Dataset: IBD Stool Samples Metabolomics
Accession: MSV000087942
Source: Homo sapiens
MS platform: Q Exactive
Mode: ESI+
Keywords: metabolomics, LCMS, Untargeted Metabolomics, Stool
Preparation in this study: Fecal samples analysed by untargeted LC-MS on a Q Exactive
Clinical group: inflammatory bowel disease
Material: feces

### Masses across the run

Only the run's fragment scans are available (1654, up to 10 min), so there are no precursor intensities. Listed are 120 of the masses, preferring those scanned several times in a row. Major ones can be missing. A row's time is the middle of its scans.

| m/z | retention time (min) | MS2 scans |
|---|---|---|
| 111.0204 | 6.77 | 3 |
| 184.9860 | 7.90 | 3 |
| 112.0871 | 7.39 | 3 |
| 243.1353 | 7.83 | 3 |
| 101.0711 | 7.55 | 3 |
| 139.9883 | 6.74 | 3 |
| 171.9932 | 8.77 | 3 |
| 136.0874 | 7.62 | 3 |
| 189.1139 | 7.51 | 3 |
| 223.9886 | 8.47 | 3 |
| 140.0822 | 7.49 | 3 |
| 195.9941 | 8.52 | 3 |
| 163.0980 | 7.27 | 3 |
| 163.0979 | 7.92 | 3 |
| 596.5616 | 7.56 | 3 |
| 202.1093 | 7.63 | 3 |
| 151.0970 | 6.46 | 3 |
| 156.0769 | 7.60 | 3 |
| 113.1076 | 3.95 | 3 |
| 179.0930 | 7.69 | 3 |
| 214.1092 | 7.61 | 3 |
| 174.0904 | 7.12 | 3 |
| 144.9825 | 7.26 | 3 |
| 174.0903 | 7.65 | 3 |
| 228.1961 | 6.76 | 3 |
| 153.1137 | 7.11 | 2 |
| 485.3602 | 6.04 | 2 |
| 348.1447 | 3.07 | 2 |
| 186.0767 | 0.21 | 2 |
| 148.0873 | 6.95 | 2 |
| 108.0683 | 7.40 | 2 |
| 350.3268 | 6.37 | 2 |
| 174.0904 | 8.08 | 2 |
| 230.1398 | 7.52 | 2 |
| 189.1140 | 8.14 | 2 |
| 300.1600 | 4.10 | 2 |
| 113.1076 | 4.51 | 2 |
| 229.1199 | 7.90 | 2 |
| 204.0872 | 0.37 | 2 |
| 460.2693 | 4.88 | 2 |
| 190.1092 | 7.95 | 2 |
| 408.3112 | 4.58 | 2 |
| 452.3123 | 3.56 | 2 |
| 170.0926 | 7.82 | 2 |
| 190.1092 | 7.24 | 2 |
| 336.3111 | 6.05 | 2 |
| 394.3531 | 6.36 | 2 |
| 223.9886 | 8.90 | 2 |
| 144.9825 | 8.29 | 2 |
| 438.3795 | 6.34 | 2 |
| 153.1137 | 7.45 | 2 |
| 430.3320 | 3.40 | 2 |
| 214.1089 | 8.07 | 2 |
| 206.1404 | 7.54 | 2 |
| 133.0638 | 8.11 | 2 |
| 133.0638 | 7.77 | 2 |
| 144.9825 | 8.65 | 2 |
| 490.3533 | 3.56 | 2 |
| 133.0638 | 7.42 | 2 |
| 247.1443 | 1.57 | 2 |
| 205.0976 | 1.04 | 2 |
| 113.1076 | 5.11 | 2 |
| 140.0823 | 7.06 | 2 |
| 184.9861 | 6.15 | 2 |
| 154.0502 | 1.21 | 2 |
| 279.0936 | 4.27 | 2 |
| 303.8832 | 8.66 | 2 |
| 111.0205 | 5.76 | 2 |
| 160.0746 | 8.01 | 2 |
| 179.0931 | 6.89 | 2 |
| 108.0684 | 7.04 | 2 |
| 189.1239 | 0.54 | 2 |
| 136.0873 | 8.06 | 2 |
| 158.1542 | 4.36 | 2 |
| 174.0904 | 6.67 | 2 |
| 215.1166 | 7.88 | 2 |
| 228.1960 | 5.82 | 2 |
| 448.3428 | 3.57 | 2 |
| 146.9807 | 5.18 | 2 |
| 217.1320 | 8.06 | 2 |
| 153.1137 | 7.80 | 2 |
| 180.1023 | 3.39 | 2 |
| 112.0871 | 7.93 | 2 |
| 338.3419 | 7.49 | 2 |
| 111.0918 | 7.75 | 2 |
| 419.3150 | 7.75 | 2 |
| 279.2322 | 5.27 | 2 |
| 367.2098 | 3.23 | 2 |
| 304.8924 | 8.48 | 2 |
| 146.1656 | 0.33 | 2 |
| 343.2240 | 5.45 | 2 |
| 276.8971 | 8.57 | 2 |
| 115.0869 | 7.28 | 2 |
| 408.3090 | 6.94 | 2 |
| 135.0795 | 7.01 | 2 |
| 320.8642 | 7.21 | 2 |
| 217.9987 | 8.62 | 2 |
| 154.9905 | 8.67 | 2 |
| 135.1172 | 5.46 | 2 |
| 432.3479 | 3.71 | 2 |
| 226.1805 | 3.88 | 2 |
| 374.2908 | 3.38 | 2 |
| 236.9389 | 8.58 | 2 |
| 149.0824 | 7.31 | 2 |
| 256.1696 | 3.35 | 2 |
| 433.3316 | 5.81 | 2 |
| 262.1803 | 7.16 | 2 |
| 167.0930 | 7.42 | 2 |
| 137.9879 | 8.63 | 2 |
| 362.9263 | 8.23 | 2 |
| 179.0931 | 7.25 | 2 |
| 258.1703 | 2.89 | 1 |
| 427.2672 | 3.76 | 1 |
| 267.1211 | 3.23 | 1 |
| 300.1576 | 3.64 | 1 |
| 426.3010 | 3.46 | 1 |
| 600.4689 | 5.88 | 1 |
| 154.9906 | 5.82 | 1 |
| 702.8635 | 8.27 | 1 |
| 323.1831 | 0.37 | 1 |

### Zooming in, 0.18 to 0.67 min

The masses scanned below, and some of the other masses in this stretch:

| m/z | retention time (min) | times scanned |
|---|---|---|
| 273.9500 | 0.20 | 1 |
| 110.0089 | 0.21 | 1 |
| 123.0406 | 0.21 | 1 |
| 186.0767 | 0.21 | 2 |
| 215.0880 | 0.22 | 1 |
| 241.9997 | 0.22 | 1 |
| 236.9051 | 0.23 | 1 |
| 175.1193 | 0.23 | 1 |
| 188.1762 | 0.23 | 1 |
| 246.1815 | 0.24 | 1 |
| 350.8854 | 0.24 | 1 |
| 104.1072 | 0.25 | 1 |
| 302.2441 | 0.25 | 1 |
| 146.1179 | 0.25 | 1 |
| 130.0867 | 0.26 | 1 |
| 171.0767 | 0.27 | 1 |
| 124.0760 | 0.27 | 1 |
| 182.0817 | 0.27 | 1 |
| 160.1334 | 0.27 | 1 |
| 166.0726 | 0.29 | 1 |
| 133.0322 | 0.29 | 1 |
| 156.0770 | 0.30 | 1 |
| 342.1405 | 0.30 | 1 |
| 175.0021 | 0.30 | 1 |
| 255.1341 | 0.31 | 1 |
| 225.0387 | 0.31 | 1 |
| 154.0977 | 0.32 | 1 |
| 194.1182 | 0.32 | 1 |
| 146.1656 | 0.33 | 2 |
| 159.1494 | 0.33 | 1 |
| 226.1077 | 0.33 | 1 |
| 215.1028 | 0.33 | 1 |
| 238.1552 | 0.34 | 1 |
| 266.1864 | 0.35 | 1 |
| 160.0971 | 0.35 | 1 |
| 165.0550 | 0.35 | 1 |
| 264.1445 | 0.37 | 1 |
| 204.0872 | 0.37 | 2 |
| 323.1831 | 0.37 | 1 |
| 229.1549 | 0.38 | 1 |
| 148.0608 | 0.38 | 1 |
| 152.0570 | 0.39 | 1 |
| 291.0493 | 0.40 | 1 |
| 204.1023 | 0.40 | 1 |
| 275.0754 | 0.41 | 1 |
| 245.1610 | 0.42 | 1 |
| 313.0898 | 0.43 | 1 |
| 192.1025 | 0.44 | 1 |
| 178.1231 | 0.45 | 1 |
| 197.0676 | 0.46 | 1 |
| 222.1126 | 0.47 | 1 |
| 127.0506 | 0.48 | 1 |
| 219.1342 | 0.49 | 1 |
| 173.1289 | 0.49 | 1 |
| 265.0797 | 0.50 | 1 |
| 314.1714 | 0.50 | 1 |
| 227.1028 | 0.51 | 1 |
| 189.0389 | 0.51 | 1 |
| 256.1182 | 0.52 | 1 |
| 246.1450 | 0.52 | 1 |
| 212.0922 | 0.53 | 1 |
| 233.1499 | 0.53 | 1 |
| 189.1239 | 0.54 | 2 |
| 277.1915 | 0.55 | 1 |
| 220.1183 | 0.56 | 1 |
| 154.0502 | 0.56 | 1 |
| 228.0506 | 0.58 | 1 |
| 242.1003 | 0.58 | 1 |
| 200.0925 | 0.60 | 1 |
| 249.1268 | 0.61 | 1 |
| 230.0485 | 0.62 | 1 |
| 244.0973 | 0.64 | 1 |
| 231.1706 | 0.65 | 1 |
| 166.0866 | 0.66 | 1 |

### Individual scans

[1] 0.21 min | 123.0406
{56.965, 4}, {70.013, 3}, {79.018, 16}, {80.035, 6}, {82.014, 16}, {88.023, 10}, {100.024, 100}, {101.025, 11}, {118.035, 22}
Likely magnesium adduct ion: MgC4H7N2O+. (p = 0.60)

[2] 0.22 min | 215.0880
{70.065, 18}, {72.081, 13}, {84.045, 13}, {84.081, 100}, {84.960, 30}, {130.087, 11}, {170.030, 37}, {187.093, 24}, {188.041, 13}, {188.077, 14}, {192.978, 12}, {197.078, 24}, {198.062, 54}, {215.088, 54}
Mass differences fit NH3 to 198.062, H2O to 197.078, CO to 187.093, C2H7N to 170.030.

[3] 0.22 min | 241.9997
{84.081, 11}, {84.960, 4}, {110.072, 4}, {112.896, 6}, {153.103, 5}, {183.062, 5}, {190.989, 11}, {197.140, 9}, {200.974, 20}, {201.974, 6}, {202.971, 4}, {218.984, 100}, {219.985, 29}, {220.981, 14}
Reads as inorganic or metal-containing ion. A better scan would help confirm this. (p = 0.78)

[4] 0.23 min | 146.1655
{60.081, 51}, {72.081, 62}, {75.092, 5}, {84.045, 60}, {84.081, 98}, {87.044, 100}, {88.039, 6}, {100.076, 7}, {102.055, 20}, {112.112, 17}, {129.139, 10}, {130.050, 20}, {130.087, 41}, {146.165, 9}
Composition C7H20N3+; not identified further. Much of the strong signal is not assigned to this ion.

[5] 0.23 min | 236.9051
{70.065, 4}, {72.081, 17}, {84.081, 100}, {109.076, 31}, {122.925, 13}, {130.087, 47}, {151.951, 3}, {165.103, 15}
No annotation.

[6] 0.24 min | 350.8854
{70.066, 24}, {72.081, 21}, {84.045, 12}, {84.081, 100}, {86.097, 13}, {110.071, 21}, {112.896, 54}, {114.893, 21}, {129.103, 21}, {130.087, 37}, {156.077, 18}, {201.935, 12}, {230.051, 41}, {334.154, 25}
Reads as inorganic or metal-containing ion. A better scan would help confirm this. (p = 0.78)

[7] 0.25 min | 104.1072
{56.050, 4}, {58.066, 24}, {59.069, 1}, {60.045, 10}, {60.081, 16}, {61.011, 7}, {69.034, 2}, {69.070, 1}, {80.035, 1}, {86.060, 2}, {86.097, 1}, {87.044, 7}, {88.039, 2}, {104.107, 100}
Likely Choline, C[N+](C)(C)CCO (C5H14NO, [M]+). (p = 0.84). Likely class: Organonitrogen compounds.
Peak assignments:
  m/z 104.107 C5H14NO+ (precursor)
  m/z 86.097 C5H12N+
  m/z 69.070 C5H9+
  m/z 60.081 C3H10N+ protonated trimethylamine
  m/z 60.045 C2H6NO+
  m/z 58.066 C3H8N+ dimethyliminium
  m/z 56.050 C3H6N+
Possible structures for C5H14NO [M]+ (probability):
  Choline, C[N+](C)(C)CCO 0.84
  not listed 0.16

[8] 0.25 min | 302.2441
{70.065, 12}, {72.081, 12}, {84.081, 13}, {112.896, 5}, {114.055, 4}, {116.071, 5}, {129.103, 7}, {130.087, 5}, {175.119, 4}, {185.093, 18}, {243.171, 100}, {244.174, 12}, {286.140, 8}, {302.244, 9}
Mass differences fit C3H9N to 243.171. Fragments with one fitting formula: 129.103 C6H13N2O+, 116.071 C5H10NO2+, 84.081 C5H10N+, 72.081 C4H10N+, 70.065 C4H8N+. Ranked ion formulas (unconfirmed): C15H32N3O3+, score 0.26.

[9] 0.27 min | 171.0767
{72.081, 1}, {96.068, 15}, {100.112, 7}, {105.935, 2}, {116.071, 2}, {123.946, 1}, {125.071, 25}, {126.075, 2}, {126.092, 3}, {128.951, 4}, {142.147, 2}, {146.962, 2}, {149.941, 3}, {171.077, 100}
[M+H]+ of C7H10N2O3; best candidate, uncertain: 1-methyl-5-imidazolelactic acid, Cn1cncc1CC(O)C(=O)O. A better scan would help confirm this. (p = 0.59).
Peak assignments:
  m/z 171.077 C7H11N2O3+ (precursor)
  m/z 125.071 C6H9N2O+
  m/z 116.071 C5H10NO2+
  m/z 72.081 C4H10N+
Possible structures for C7H10N2O3 [M+H]+ (probability):
  1-methyl-5-imidazolelactic acid, Cn1cncc1CC(O)C(=O)O 0.59
  not listed 0.41

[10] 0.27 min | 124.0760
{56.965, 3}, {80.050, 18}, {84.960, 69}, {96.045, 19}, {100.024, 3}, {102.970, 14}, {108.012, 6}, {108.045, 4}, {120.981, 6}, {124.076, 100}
Composition C7H10NO+; not identified further. A better scan would help confirm this.

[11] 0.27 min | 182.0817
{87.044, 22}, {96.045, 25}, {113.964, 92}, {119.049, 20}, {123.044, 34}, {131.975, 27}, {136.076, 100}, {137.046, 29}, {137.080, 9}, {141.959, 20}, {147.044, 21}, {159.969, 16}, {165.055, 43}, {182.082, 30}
Likely Tyrosine, NC(Cc1ccc(O)cc1)C(=O)O (C9H11NO3, [M+H]+). (p = 0.79). Likely class: Carboxylic acids and derivatives.
Peak assignments:
  m/z 182.082 C9H12NO3+ (precursor)
  m/z 165.055 C9H9O3+
  m/z 147.044 C9H7O2+
  m/z 136.076 C8H10NO+ tyrosine immonium
  m/z 123.044 C7H7O2+
  m/z 119.049 C8H7O+
  m/z 96.045 C5H6NO+
  m/z 87.044 C4H7O2+
Possible structures for C9H11NO3 [M+H]+ (probability):
  Tyrosine, NC(Cc1ccc(O)cc1)C(=O)O 0.79
  not listed 0.21

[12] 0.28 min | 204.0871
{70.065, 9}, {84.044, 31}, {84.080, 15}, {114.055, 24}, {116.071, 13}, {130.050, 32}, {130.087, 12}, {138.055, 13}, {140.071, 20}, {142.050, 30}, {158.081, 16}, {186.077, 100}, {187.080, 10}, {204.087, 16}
Likely formula C8H13NO5 ([M+H]+, ion C8H14NO5+). (p = 0.84). Likely class: Carboxylic acids and derivatives.
Peak assignments:
  m/z 204.087 C8H14NO5+ (precursor)
  m/z 186.077 C8H12NO4+
  m/z 158.081 C7H12NO3+
  m/z 142.050 C6H8NO3+
  m/z 140.071 C7H10NO2+
  m/z 138.055 C7H8NO2+
  m/z 130.087 C6H12NO2+
  m/z 130.050 C5H8NO3+
  m/z 116.071 C5H10NO2+
  m/z 114.055 C5H8NO2+
  m/z 84.080 C5H10N+
  m/z 84.044 C4H6NO+
  m/z 70.065 C4H8N+

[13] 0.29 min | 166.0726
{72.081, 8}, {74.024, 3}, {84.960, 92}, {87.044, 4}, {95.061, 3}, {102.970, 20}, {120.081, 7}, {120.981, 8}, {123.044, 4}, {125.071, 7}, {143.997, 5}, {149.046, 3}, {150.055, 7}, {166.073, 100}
Best ion formula, uncertain: C6H8N5O+. A better scan would help confirm this.

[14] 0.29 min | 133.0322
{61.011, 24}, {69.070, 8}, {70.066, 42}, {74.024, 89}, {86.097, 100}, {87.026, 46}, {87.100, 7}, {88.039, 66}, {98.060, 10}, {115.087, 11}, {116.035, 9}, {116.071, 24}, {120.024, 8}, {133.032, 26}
Mass differences fit CH2O2 to 87.026. Fragments with one fitting formula: 69.070 C5H9+.

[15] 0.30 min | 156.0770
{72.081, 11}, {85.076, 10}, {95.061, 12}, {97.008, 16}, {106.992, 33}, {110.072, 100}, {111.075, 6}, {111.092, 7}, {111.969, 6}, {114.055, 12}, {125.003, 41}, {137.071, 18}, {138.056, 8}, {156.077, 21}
[M+H]+ of C6H9N3O2; best candidate, uncertain: histidine, NC(Cc1c[nH]cn1)C(=O)O. (p = 0.55).
Peak assignments:
  m/z 156.077 C6H10N3O2+ (precursor)
  m/z 114.055 C5H8NO2+
  m/z 110.072 C5H8N3+
  m/z 95.061 C5H7N2+
  m/z 85.076 C4H9N2+
  m/z 72.081 C4H10N+
Possible structures for C6H9N3O2 [M+H]+ (probability):
  histidine, NC(Cc1c[nH]cn1)C(=O)O 0.55
  not listed 0.45

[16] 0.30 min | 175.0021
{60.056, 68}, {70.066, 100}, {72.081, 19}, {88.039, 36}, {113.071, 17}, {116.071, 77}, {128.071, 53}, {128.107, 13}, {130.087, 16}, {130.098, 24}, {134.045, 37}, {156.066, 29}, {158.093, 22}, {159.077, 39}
No confident match or formula.

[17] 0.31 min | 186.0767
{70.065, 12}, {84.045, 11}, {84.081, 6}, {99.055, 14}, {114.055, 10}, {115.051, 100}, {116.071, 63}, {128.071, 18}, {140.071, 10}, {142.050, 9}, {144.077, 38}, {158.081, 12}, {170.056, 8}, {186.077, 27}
Composition C8H12NO4+; not identified further.

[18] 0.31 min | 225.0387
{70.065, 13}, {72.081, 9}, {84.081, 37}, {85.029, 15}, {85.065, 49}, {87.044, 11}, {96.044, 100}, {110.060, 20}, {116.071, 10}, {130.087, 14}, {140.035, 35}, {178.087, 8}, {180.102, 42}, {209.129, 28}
Fragments with one fitting formula: 87.044 C4H7O2+, 85.065 C5H9O+, 85.029 C4H5O2+.

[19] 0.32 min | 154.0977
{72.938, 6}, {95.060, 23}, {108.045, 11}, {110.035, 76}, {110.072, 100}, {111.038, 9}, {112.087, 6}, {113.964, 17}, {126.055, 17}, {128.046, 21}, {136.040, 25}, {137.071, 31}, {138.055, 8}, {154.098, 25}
Tentatively N-Acetylhistamine, CC(=O)NCCc1c[nH]cn1 or a related isomer (C7H11N3O, [M+H]+). (p = 0.57).
Peak assignments:
  m/z 154.098 C7H12N3O+ (precursor)
  m/z 137.071 C7H9N2O+
  m/z 112.087 C5H10N3+
  m/z 110.072 C5H8N3+
  m/z 110.035 C4H4N3O+
  m/z 108.045 C6H6NO+
  m/z 95.060 C5H7N2+
Possible structures for C7H11N3O [M+H]+ (probability):
  N-Acetylhistamine, CC(=O)NCCc1c[nH]cn1 0.49
  not listed 0.51

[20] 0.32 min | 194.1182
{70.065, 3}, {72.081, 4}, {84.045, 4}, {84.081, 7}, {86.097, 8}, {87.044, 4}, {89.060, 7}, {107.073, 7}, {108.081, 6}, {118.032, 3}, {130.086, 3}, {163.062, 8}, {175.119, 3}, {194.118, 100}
Likely formula C11H15NO2 ([M+H]+, ion C11H16NO2+). (p = 0.74).
Peak assignments:
  m/z 194.118 C11H16NO2+ (precursor)
  m/z 130.086 C6H12NO2+
  m/z 108.081 C7H10N+
  m/z 107.073 C7H9N+•
  m/z 87.044 C4H7O2+
  m/z 86.097 C5H12N+
  m/z 84.081 C5H10N+
  m/z 84.045 C4H6NO+
  m/z 72.081 C4H10N+
  m/z 70.065 C4H8N+

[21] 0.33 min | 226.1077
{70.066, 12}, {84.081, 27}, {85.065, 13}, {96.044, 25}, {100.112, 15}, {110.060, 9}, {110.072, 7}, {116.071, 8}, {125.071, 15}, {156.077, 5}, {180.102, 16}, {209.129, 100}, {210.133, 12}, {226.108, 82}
Likely formula C11H15NO4 ([M+H]+, ion C11H16NO4+).

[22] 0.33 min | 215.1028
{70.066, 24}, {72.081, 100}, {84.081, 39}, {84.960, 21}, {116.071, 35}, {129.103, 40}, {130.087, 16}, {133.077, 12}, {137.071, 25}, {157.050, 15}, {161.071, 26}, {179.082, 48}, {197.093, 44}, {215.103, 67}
Likely formula C9H14N2O4 ([M+H]+, ion C9H15N2O4+). (p = 0.81). Likely class: Carboxylic acids and derivatives.
Peak assignments:
  m/z 215.103 C9H15N2O4+ (precursor)
  m/z 197.093 C9H13N2O3+
  m/z 179.082 C9H11N2O2+
  m/z 161.071 C9H9N2O+
  m/z 157.050 C7H9O4+
  m/z 137.071 C7H9N2O+
  m/z 133.077 C8H9N2+
  m/z 130.087 C6H12NO2+
  m/z 129.103 C6H13N2O+
  m/z 116.071 C5H10NO2+
  m/z 84.081 C5H10N+
  m/z 72.081 C4H10N+
  m/z 70.066 C4H8N+

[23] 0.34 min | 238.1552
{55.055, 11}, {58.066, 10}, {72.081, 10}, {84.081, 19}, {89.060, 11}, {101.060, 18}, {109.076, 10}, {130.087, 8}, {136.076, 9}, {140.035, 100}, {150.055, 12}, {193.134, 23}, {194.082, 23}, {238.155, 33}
Best ion formula, uncertain: C12H20N3O2+. A better scan would help confirm this. (p = 0.70).
Peak assignments:
  m/z 238.155 C12H20N3O2+ (precursor)
  m/z 193.134 C11H17N2O+
  m/z 150.055 C8H8NO2+
  m/z 136.076 C8H10NO+
  m/z 130.087 C6H12NO2+
  m/z 109.076 C6H9N2+
  m/z 101.060 C5H9O2+
  m/z 84.081 C5H10N+
  m/z 72.081 C4H10N+
  m/z 58.066 C3H8N+
  m/z 55.055 C4H7+
Possible structures for C12H19N3O2 [M+H]+ (probability):
  2-amino-6-(pyridin-2-ylmethylamino)hexanoic acid, NC(CCCCNCc1ccccn1)C(=O)O 0.18
  2-amino-6-(pyridin-3-ylmethylamino)hexanoic acid, NC(CCCCNCc1cccnc1)C(=O)O 0.04
  not listed 0.78

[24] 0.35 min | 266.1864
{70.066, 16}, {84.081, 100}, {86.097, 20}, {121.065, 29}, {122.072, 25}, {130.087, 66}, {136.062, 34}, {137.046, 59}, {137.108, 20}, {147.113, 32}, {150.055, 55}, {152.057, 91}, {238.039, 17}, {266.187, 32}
Fragments with one fitting formula: 147.113 C6H15N2O2+, 137.108 C8H13N2+, 130.087 C6H12NO2+, 122.072 C6H8N3+, 121.065 C8H9O+, 86.097 C5H12N+, 84.081 C5H10N+, 70.066 C4H8N+. Commonly read as 86.097 (leucine or isoleucine immonium), 84.081 (lysine or pipecolate immonium), 70.066 (proline immonium), though other structures fit.

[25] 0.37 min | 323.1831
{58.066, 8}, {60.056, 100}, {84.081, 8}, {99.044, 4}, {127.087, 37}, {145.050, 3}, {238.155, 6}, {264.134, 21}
Best ion formula, uncertain: C14H23N6O3+. (p = 0.58).
Peak assignments:
  m/z 264.134 C13H18N3O3+
  m/z 238.155 C12H20N3O2+
  m/z 127.087 C6H11N2O+
  m/z 99.044 C5H7O2+
  m/z 84.081 C5H10N+
  m/z 58.066 C3H8N+

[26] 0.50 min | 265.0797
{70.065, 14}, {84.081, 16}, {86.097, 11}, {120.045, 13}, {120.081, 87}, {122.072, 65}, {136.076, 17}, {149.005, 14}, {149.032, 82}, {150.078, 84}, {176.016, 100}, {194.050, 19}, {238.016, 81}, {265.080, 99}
Composition C10H14N2NaO5+; not identified further.

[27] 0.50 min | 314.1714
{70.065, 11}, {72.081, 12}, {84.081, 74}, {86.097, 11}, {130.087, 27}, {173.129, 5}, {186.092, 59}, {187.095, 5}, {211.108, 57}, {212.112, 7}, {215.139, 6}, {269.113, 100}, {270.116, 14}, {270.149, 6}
Best ion formula, uncertain: C14H24N3O5+. (p = 0.66).
Peak assignments:
  m/z 269.113 C12H17N2O5+
  m/z 215.139 C10H19N2O3+
  m/z 211.108 C10H15N2O3+
  m/z 186.092 C12H12NO+
  m/z 173.129 C8H17N2O2+
  m/z 130.087 C6H12NO2+
  m/z 86.097 C5H12N+
  m/z 84.081 C5H10N+
  m/z 72.081 C4H10N+
  m/z 70.065 C4H8N+

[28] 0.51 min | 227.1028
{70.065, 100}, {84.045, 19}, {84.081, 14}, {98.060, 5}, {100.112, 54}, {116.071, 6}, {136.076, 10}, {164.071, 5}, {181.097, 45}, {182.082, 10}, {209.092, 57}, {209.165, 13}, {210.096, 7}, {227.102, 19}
Likely Cyclo(Pro-Glu), O=C(O)CCC1NC(=O)C2CCCN2C1=O or a close isomer (C10H14N2O4, [M+H]+). (p = 0.71). Likely class: Carboxylic acids and derivatives.
Peak assignments:
  m/z 227.102 C10H15N2O4+ (precursor)
  m/z 209.092 C10H13N2O3+
  m/z 182.082 C9H12NO3+
  m/z 181.097 C9H13N2O2+
  m/z 164.071 C9H10NO2+
  m/z 136.076 C8H10NO+
  m/z 116.071 C5H10NO2+
  m/z 98.060 C5H8NO+
  m/z 84.081 C5H10N+
  m/z 84.045 C4H6NO+
  m/z 70.065 C4H8N+

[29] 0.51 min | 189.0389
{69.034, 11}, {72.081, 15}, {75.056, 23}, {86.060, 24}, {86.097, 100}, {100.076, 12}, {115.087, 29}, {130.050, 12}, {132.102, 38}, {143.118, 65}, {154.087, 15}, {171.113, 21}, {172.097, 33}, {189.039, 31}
Best ion formula, uncertain: C6H6N4NaO2+. This ion alone may not settle the call. Much of the strong signal is not assigned to this ion.

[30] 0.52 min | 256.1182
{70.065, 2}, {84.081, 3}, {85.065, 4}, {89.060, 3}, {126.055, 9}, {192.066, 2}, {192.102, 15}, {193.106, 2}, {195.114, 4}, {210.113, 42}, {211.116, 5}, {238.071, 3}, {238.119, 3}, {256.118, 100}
Likely formula C12H17NO5 ([M+H]+, ion C12H18NO5+). (p = 0.89). Likely class: Carboxylic acids and derivatives.
Peak assignments:
  m/z 256.118 C12H18NO5+ (precursor)
  m/z 210.113 C11H16NO3+
  m/z 192.102 C11H14NO2+
  m/z 192.066 C10H10NO3+
  m/z 126.055 C6H8NO2+
  m/z 89.060 C4H9O2+
  m/z 85.065 C5H9O+
  m/z 84.081 C5H10N+

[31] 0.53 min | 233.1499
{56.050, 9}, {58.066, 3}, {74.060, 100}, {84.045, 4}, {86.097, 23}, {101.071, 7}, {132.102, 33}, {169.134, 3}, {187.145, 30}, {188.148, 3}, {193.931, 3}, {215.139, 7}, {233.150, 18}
Likely formula C10H20N2O4 ([M+H]+, ion C10H21N2O4+). (p = 0.98). Likely class: Carboxylic acids and derivatives.
Peak assignments:
  m/z 233.150 C10H21N2O4+ (precursor)
  m/z 215.139 C10H19N2O3+
  m/z 187.145 C9H19N2O2+
  m/z 132.102 C6H14NO2+
  m/z 101.071 C4H9N2O+
  m/z 86.097 C5H12N+
  m/z 74.060 C3H8NO+
  m/z 56.050 C3H6N+

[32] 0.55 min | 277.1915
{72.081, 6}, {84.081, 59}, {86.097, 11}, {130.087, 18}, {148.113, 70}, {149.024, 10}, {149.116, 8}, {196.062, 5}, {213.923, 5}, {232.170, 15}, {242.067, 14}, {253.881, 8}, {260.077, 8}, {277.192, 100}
Composition C16H25N2O2+; not identified further. (p = 0.99).
Peak assignments:
  m/z 277.192 C16H25N2O2+ (precursor)
  m/z 232.170 C15H22NO+
  m/z 148.113 C10H14N+
  m/z 130.087 C6H12NO2+
  m/z 86.097 C5H12N+
  m/z 84.081 C5H10N+
  m/z 72.081 C4H10N+

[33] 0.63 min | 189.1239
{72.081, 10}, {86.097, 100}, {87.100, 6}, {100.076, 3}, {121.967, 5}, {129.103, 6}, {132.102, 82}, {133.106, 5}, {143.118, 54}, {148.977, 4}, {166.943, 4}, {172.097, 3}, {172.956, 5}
Likely formula C8H16N2O3 ([M+H]+, ion C8H17N2O3+). (p = 0.94). Likely class: Carboxylic acids and derivatives.
Peak assignments:
  m/z 143.118 C7H15N2O+
  m/z 132.102 C6H14NO2+
  m/z 129.103 C6H13N2O+
  m/z 86.097 C5H12N+
  m/z 72.081 C4H10N+
Possible structures for C8H16N2O3 [M+H]+ (probability):
  Gly-Ile, CCC(C)C(NC(=O)CN)C(=O)O 0.15
  Gly-Leu, CC(C)CC(NC(=O)CN)C(=O)O 0.12
  not listed 0.73

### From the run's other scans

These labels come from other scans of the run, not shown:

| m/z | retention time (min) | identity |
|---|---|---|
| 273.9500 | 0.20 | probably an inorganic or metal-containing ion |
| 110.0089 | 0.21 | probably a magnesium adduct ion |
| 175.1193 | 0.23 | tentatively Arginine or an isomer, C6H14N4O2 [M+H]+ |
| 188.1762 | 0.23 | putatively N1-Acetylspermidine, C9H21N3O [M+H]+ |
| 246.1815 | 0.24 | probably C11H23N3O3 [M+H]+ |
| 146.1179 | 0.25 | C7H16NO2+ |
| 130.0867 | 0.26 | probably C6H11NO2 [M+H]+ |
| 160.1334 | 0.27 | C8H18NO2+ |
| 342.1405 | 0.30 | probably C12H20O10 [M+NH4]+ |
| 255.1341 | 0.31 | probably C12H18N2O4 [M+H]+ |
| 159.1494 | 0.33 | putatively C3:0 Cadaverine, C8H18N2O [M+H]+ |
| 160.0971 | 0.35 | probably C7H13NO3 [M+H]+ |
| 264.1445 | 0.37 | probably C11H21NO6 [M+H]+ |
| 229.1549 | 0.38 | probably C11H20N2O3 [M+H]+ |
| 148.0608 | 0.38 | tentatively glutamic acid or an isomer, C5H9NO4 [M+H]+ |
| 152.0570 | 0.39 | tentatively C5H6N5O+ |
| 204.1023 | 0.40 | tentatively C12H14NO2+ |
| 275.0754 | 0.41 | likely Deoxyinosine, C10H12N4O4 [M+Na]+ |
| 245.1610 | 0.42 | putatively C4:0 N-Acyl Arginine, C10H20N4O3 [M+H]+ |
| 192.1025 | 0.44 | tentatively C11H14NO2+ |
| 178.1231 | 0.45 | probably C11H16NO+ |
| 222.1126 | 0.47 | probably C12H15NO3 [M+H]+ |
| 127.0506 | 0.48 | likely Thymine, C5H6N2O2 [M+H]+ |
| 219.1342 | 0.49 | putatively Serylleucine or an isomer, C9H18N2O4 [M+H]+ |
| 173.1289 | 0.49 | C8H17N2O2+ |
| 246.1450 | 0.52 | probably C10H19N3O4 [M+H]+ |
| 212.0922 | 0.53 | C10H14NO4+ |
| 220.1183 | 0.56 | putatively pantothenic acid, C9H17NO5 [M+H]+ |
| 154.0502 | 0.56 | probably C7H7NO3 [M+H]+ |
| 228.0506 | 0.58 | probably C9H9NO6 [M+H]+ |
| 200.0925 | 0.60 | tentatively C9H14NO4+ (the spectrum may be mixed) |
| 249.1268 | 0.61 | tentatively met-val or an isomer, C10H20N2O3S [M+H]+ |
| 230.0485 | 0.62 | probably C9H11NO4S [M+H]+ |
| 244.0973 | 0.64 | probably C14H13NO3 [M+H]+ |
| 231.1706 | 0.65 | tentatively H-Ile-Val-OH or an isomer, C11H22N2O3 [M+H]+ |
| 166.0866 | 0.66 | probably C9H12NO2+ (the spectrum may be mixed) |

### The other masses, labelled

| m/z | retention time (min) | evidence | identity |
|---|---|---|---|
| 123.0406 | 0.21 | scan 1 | probably a magnesium adduct ion |
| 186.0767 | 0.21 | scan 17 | probably C8H12NO4+ |
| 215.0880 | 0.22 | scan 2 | unknown |
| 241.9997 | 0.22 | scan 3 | probably an inorganic or metal-containing ion |
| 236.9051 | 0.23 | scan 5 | unknown |
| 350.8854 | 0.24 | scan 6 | probably an inorganic or metal-containing ion |
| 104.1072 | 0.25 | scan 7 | likely Choline, C5H14NO [M]+ |
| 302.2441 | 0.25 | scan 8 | unknown |
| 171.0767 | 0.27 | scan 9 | tentatively 1-methyl-5-imidazolelactic acid, C7H10N2O3 [M+H]+ |
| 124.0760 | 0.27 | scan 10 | probably C7H10NO+ |
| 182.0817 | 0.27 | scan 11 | likely Tyrosine, C9H11NO3 [M+H]+ |
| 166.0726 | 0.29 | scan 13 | tentatively C6H8N5O+ |
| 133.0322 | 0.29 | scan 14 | unknown |
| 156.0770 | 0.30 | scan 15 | tentatively histidine, C6H9N3O2 [M+H]+ |
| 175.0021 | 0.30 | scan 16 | unknown |
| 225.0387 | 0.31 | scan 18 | unknown |
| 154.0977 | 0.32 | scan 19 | tentatively N-Acetylhistamine or an isomer, C7H11N3O [M+H]+ |
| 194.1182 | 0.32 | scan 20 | probably C11H15NO2 [M+H]+ |
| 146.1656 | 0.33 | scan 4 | probably C7H20N3+ (the spectrum may be mixed) |
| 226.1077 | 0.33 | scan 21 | probably C11H15NO4 [M+H]+ |
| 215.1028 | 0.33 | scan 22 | probably C9H14N2O4 [M+H]+ |
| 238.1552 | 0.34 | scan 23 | tentatively C12H20N3O2+ |
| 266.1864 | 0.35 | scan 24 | unknown |
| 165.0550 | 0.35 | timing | probably [M+H-NH3]+ of the molecule that gives 182.0817 (likely Tyrosine) |
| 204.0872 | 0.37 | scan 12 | probably C8H13NO5 [M+H]+ |
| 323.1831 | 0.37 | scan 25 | tentatively C14H23N6O3+ |
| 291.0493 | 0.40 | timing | probably [M+K]+ of the molecule that gives 275.0754 (likely Deoxyinosine) |
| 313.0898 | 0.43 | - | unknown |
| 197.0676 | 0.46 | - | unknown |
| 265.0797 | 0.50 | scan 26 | probably C10H14N2NaO5+ |
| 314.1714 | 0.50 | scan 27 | tentatively C14H24N3O5+ |
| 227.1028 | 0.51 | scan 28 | likely Cyclo(Pro-Glu) or an isomer, C10H14N2O4 [M+H]+ |
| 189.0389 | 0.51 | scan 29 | tentatively C6H6N4NaO2+ (the spectrum may be mixed) |
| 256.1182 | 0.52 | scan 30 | probably C12H17NO5 [M+H]+ |
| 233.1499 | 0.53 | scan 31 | probably C10H20N2O4 [M+H]+ |
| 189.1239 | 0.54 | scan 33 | probably C8H16N2O3 [M+H]+ |
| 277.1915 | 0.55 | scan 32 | C16H25N2O2+ |
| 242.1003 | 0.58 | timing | probably [M+Na]+ of the molecule that gives 220.1183 (putatively pantothenic acid) |

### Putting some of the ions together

- At 0.27 min, 2 masses probably come from one molecule, likely Tyrosine (C9H11NO3): 182.0817 [M+H]+ and 165.0550 [M+H-NH3]+.
- At 0.41 min, 2 masses probably come from one molecule, likely Deoxyinosine (C10H12N4O4): 275.0754 [M+Na]+ and 291.0493 [M+K]+.
- At 0.56 min, 2 masses probably come from one molecule, putatively pantothenic acid (C9H17NO5): 220.1183 [M+H]+ and 242.1003 [M+Na]+.